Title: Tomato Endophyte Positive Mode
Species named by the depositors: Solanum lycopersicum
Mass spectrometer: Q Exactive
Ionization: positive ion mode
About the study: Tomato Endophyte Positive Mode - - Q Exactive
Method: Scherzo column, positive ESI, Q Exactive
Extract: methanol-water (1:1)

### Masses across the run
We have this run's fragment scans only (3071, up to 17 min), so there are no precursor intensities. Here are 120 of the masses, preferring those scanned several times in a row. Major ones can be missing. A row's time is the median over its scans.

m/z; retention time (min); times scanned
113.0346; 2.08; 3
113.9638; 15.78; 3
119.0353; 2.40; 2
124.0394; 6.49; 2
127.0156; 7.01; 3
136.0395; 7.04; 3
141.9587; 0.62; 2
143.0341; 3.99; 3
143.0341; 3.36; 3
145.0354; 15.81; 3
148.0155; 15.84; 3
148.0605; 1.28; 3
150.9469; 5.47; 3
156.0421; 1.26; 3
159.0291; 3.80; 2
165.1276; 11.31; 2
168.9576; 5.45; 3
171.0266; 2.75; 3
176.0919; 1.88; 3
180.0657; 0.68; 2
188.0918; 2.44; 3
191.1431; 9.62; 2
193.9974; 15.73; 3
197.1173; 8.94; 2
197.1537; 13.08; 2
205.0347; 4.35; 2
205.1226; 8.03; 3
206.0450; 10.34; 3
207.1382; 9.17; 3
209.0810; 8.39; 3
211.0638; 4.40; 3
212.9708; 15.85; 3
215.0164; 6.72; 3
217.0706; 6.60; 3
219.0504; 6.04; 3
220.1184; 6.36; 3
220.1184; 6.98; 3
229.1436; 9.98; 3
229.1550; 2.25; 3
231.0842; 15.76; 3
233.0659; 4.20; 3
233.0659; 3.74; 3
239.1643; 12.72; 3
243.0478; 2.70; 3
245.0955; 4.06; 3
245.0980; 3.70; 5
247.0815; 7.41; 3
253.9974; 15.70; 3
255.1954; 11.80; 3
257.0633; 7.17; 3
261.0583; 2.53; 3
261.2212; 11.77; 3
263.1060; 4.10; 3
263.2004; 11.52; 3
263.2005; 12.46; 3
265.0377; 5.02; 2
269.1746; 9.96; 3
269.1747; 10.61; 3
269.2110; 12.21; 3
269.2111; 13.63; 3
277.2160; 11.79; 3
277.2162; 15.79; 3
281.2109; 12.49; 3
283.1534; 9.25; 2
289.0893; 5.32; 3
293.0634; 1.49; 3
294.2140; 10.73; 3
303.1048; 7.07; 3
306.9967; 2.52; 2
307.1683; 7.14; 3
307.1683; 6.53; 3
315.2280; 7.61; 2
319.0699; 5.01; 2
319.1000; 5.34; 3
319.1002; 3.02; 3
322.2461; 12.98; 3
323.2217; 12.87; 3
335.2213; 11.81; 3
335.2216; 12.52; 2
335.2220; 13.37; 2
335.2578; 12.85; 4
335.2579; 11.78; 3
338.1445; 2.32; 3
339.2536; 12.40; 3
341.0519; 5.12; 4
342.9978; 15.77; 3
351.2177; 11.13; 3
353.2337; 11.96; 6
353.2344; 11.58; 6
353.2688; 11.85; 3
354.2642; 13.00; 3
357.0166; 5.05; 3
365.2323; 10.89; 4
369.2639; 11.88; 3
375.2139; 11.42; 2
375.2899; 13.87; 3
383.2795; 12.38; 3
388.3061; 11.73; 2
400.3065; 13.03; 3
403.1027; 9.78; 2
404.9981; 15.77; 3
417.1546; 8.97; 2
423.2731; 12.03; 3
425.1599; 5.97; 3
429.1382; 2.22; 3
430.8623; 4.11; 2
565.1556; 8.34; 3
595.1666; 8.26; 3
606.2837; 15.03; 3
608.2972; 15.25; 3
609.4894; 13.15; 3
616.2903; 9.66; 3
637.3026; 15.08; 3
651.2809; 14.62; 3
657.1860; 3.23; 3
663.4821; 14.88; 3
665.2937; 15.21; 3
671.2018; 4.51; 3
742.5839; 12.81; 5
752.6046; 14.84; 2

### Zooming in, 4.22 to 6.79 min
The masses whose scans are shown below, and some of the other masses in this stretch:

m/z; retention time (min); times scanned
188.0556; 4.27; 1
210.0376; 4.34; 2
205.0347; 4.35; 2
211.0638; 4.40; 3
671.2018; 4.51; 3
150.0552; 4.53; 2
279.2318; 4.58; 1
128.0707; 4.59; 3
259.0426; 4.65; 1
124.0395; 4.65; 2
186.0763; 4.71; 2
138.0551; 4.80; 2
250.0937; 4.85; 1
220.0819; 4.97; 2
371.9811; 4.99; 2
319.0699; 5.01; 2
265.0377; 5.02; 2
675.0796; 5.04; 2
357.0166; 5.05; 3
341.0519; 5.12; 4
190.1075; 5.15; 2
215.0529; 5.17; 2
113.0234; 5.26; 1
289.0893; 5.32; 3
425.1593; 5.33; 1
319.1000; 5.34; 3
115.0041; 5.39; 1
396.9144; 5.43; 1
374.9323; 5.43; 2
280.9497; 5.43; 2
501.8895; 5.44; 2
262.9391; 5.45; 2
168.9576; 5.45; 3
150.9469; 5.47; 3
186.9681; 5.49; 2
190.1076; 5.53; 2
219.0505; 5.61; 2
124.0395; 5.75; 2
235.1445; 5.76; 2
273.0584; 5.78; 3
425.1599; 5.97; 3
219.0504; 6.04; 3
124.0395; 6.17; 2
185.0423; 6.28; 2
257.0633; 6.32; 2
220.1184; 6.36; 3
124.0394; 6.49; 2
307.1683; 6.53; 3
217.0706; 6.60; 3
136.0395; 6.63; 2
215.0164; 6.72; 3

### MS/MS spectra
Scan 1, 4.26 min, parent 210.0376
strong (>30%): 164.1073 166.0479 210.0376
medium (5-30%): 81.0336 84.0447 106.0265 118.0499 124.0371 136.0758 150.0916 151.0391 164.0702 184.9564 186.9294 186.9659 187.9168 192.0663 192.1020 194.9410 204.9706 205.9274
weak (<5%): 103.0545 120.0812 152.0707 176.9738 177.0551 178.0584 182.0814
C7H9NNaO5+; most likely C7H9NO5 as [M+Na]+. No structure assigned.

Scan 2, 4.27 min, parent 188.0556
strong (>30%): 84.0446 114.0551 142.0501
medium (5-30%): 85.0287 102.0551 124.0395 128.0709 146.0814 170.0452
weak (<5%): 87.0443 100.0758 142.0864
Comes out with scan 1, and the two masses fit one molecule, C7H9NO5, as [M+Na]+ there and [M+H]+ here. So this ion is probably C7H10NO5+.
Peak assignments:
  84.0446 C4H6NO+
  85.0287 C4H5O2+
  87.0443 C4H7O2+
  100.0758 C5H10NO+ (C2O4 lost)
  102.0551 C4H8NO2+ (C3H2O3 lost)
  114.0551 C5H8NO2+ (C2H2O3 lost)
  124.0395 C6H6NO2+ (CH2O2 + H2O lost)
  142.0501 C6H8NO3+ (CH2O2 lost)
  170.0452 C7H8NO4+ (H2O lost)
Ranked candidates for C7H9NO5 [M+H]+:
  Macpca, O=C(O)CC(=O)NC1(C(=O)O)CC1: 22%
  not listed: 78%

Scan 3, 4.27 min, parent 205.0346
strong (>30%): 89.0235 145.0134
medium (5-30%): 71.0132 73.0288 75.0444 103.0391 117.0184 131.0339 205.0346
Tentative composition C7H9O7+.
Peak assignments:
  71.0132 C3H3O2+
  73.0288 C3H5O2+
  75.0444 C3H7O2+
  89.0235 C3H5O3+
  103.0391 C4H7O3+
  117.0184 C4H5O4+ (C3H4O3 lost)
  131.0339 C5H7O4+ (C2H2O3 lost)
  145.0134 C5H5O5+ (C2H4O2 lost)
  205.0346 C7H9O7+ precursor

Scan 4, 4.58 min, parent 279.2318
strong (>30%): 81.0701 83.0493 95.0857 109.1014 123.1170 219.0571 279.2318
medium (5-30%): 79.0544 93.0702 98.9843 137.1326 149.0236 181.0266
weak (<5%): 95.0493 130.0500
Composition C18H31O2+; not identified further.
Peak assignments:
  79.0544 C6H7+
  81.0701 C6H9+
  83.0493 C5H7O+
  93.0702 C7H9+
  95.0493 C6H7O+
  95.0857 C7H11+
  109.1014 C8H13+
  123.1170 C9H15+
  137.1326 C10H17+
  279.2318 C18H31O2+ precursor

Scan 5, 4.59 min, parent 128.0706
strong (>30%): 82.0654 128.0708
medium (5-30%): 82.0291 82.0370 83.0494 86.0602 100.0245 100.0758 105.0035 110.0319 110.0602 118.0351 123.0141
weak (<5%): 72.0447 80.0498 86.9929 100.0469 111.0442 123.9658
Composition C6H10NO2+; not identified further.
Peak assignments:
  72.0447 C3H6NO+ (C3H4O lost)
  80.0498 C5H6N+ (CH4O2 lost)
  82.0291 C4H4NO+ (C2H6O lost)
  82.0654 C5H8N+ (CH2O2 lost)
  83.0494 C5H7O+ (CH3NO lost)
  86.0602 C4H8NO+ (C2H2O lost)
  100.0758 C5H10NO+ (CO lost)
  110.0602 C6H8NO+ (H2O lost)
  111.0442 C6H7O2+ (NH3 lost)
  128.0708 C6H10NO2+ precursor

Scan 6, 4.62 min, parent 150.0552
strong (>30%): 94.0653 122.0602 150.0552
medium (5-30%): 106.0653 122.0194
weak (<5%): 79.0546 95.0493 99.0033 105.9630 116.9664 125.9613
Composition C8H8NO2+; not identified further. Class: Pyridines and derivatives.
Peak assignments:
  79.0546 C6H7+ (C2HNO2 lost)
  94.0653 C6H8N+ (C2O2 lost)
  95.0493 C6H7O+ (C2HNO lost)
  106.0653 C7H8N+ (CO2 lost)
  122.0602 C7H8NO+ (CO lost)
  150.0552 C8H8NO2+ precursor

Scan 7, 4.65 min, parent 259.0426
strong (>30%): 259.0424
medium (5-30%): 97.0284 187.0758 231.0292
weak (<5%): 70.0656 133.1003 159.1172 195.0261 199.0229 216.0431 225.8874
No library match. No formula scored well. Precursor loses CH2O2 + H2O to 195.0261. Low-mass fragments fit 97.0284 C5H5O2+.

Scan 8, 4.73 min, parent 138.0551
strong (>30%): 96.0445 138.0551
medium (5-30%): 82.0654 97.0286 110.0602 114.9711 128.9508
Composition C7H8NO2+; not identified further. May be an in-source fragment.
Peak assignments:
  82.0654 C5H8N+ (C2O2 lost)
  96.0445 C5H6NO+ (C2H2O lost)
  97.0286 C5H5O2+ (C2H3N lost)
  110.0602 C6H8NO+ (CO lost)
  138.0551 C7H8NO2+ precursor

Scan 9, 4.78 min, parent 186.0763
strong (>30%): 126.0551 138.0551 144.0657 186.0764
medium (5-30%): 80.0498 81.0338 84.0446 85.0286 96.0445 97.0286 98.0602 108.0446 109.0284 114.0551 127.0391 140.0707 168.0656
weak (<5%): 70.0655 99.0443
Composition C8H12NO4+; not identified further. Class: Organooxygen compounds.
Peak assignments:
  70.0655 C4H8N+
  80.0498 C5H6N+
  81.0338 C5H5O+
  84.0446 C4H6NO+
  85.0286 C4H5O2+
  96.0445 C5H6NO+ (C3H6O3 lost)
  97.0286 C5H5O2+ (C3H7NO2 lost)
  98.0602 C5H8NO+ (C3H4O3 lost)
  99.0443 C5H7O2+ (C3H5NO2 lost)
  108.0446 C6H6NO+ (C2H6O3 lost)
  109.0284 C6H5O2+ (C2H7NO2 lost)
  114.0551 C5H8NO2+ (C3H4O2 lost)
  126.0551 C6H8NO2+ (C2H4O2 lost)
  127.0391 C6H7O3+ (C2H5NO lost)
  138.0551 C7H8NO2+ (CH4O2 lost)
  140.0707 C7H10NO2+ (CH2O2 lost)
  144.0657 C6H10NO3+ (C2H2O lost)
  168.0656 C8H10NO3+ (H2O lost)
  186.0764 C8H12NO4+ precursor

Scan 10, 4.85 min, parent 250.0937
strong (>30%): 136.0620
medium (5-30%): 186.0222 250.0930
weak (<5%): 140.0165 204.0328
Composition C10H12N5O3+; not identified further.
Peak assignments:
  136.0620 C5H6N5+
  250.0930 C10H12N5O3+ precursor

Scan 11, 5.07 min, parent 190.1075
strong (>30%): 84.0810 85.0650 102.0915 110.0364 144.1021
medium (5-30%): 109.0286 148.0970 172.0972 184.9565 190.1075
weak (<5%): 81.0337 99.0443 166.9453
Composition C8H16NO4+; not identified further.
Peak assignments:
  81.0337 C5H5O+
  84.0810 C5H10N+
  85.0650 C5H9O+
  99.0443 C5H7O2+ (C3H9NO2 lost)
  102.0915 C5H12NO+ (C3H4O3 lost)
  109.0286 C6H5O2+
  110.0364 C6H6O2+•
  144.1021 C7H14NO2+ (CH2O2 lost)
  148.0970 C6H14NO3+ (C2H2O lost)
  172.0972 C8H14NO3+ (H2O lost)
  190.1075 C8H16NO4+ precursor

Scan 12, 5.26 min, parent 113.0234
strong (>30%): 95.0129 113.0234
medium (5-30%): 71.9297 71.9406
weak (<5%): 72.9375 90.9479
Tentatively 2-Furoic acid, O=C(O)c1ccco1 or a related isomer (C5H4O3, [M+H]+). Class: Furans.
Peak assignments:
  95.0129 C5H3O2+ (H2O lost)
  113.0234 C5H5O3+ precursor
Ranked candidates for C5H4O3 [M+H]+:
  2-Furoic acid, O=C(O)c1ccco1: 42%
  3-Furoic acid, O=C(O)c1ccoc1: 3%
  not listed: 55%

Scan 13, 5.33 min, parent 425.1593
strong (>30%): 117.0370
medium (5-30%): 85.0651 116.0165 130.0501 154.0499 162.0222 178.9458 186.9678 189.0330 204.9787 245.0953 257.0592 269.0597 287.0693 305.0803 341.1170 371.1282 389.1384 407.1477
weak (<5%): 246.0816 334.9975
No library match. No formula scored well. Precursor loses 2 H2O to 389.1384, C6H12O6 to 245.0953. Low-mass fragments fit 130.0501 C5H8NO3+, 85.0651 C5H9O+.

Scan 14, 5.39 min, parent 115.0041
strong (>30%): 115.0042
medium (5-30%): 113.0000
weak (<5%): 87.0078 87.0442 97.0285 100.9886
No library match. No formula scored well. Low-mass fragments fit 87.0078 C3H3O3+.

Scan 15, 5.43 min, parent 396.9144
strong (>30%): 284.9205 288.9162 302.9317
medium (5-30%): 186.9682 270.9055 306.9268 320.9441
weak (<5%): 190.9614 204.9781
Likely inorganic or metal-containing ion.

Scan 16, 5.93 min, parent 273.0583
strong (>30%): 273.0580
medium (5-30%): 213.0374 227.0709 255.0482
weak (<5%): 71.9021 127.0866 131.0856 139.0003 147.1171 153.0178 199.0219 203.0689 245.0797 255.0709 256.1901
C9H14NaO8+; most likely C9H14O8 as [M+Na]+. No structure assigned. A better scan would help confirm this.
Peak assignments:
  139.0003 C4H4NaO4+
  153.0178 C7H5O4+
  199.0219 C6H8NaO6+ (C3H6O2 lost)
  213.0374 C7H10NaO6+ (C2H4O2 lost)
  255.0482 C9H12NaO7+ (H2O lost)
  273.0580 C9H14NaO8+ precursor

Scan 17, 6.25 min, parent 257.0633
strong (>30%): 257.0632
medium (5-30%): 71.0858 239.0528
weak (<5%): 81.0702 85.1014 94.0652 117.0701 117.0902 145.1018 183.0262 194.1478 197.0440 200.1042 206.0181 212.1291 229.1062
Tentative composition C9H14NaO7+. A better scan would help confirm this.
Peak assignments:
  71.0858 C5H11+
  81.0702 C6H9+
  85.1014 C6H13+
  117.0902 C6H13O2+
  183.0262 C6H8NaO5+ (C3H6O2 lost)
  197.0440 C9H9O5+
  239.0528 C9H12NaO6+ (H2O lost)
  257.0632 C9H14NaO7+ precursor

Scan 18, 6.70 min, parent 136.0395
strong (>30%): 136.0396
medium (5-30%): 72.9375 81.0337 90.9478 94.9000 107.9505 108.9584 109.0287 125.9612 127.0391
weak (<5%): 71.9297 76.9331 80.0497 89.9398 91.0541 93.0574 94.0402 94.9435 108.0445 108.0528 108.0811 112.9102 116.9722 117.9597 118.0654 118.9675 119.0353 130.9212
C7H6NO2+; most likely C7H5NO2 as [M+H]+. No structure assigned.

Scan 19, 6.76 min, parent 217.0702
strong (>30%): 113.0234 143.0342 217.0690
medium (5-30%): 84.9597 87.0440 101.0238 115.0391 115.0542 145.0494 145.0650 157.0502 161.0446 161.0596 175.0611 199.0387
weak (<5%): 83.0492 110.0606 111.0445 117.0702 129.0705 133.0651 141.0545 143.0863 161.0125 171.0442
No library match. Tentative formulas, best first: C9H13O6+, score 0.50. Top candidate: [M+H]+ of C9H12O6. If C9H13O6+: assigned ions: 175.0611 C7H11O5+, 161.0446 C6H9O5+, 157.0502 C7H9O4+, 145.0494 C6H9O4+, 143.0342 C6H7O4+, 141.0545 C7H9O3+, 115.0391 C5H7O3+, 113.0234 C5H5O3+, 111.0445 C6H7O2+, 101.0238 C4H5O3+, 87.0440 C4H7O2+, 83.0492 C5H7O+. Precursor loses C2H4O2 to 157.0502.

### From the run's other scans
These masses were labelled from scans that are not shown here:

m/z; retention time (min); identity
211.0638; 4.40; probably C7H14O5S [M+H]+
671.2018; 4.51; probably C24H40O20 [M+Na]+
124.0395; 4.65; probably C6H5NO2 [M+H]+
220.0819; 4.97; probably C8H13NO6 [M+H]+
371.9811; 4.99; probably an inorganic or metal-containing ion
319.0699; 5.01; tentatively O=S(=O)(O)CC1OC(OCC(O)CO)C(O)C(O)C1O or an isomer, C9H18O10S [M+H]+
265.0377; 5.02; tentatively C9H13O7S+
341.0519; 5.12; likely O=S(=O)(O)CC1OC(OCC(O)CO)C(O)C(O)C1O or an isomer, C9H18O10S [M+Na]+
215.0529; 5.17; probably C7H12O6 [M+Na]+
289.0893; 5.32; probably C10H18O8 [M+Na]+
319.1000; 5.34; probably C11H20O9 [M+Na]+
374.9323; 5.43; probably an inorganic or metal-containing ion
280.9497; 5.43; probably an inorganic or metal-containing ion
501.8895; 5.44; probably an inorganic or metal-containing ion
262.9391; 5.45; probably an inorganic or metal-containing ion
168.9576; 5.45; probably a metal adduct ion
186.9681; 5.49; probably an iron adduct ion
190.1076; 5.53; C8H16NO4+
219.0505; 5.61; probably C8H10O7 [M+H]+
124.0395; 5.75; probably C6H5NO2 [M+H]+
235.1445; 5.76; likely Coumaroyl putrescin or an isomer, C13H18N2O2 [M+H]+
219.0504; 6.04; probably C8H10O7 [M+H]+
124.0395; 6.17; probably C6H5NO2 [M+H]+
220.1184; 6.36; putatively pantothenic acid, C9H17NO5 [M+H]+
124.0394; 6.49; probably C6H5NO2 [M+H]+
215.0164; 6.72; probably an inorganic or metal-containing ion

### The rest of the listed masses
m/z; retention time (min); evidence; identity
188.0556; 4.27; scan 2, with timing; probably [M+H]+ of the molecule that gives 210.0376 (C7H9NO5)
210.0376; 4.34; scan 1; probably C7H9NO5 [M+Na]+
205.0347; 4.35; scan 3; tentatively C7H9O7+
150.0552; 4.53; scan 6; C8H8NO2+
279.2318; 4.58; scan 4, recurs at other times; C18H31O2+ (perhaps background, or a peak's tail)
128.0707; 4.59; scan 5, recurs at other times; C6H10NO2+ (perhaps background, or a peak's tail)
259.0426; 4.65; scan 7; no label
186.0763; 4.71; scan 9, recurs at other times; C8H12NO4+ (perhaps background, or a peak's tail)
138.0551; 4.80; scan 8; C7H8NO2+
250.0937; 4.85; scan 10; C10H12N5O3+
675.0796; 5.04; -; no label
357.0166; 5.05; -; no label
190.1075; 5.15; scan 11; C8H16NO4+
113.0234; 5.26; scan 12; tentatively 2-Furoic acid or an isomer, C5H4O3 [M+H]+
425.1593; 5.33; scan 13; no label
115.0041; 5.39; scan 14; no label
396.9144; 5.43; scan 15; probably an inorganic or metal-containing ion
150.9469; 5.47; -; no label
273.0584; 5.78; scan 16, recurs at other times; probably C9H14O8 [M+Na]+ (perhaps background, or a peak's tail)
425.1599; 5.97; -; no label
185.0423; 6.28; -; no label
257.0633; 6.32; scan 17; tentatively C9H14NaO7+
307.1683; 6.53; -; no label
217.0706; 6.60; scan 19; no label
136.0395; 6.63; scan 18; probably C7H5NO2 [M+H]+

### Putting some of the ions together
- At 4.34 min, 2 masses probably come from one molecule, C7H9NO5: 210.0376 [M+Na]+ and 188.0556 [M+H]+.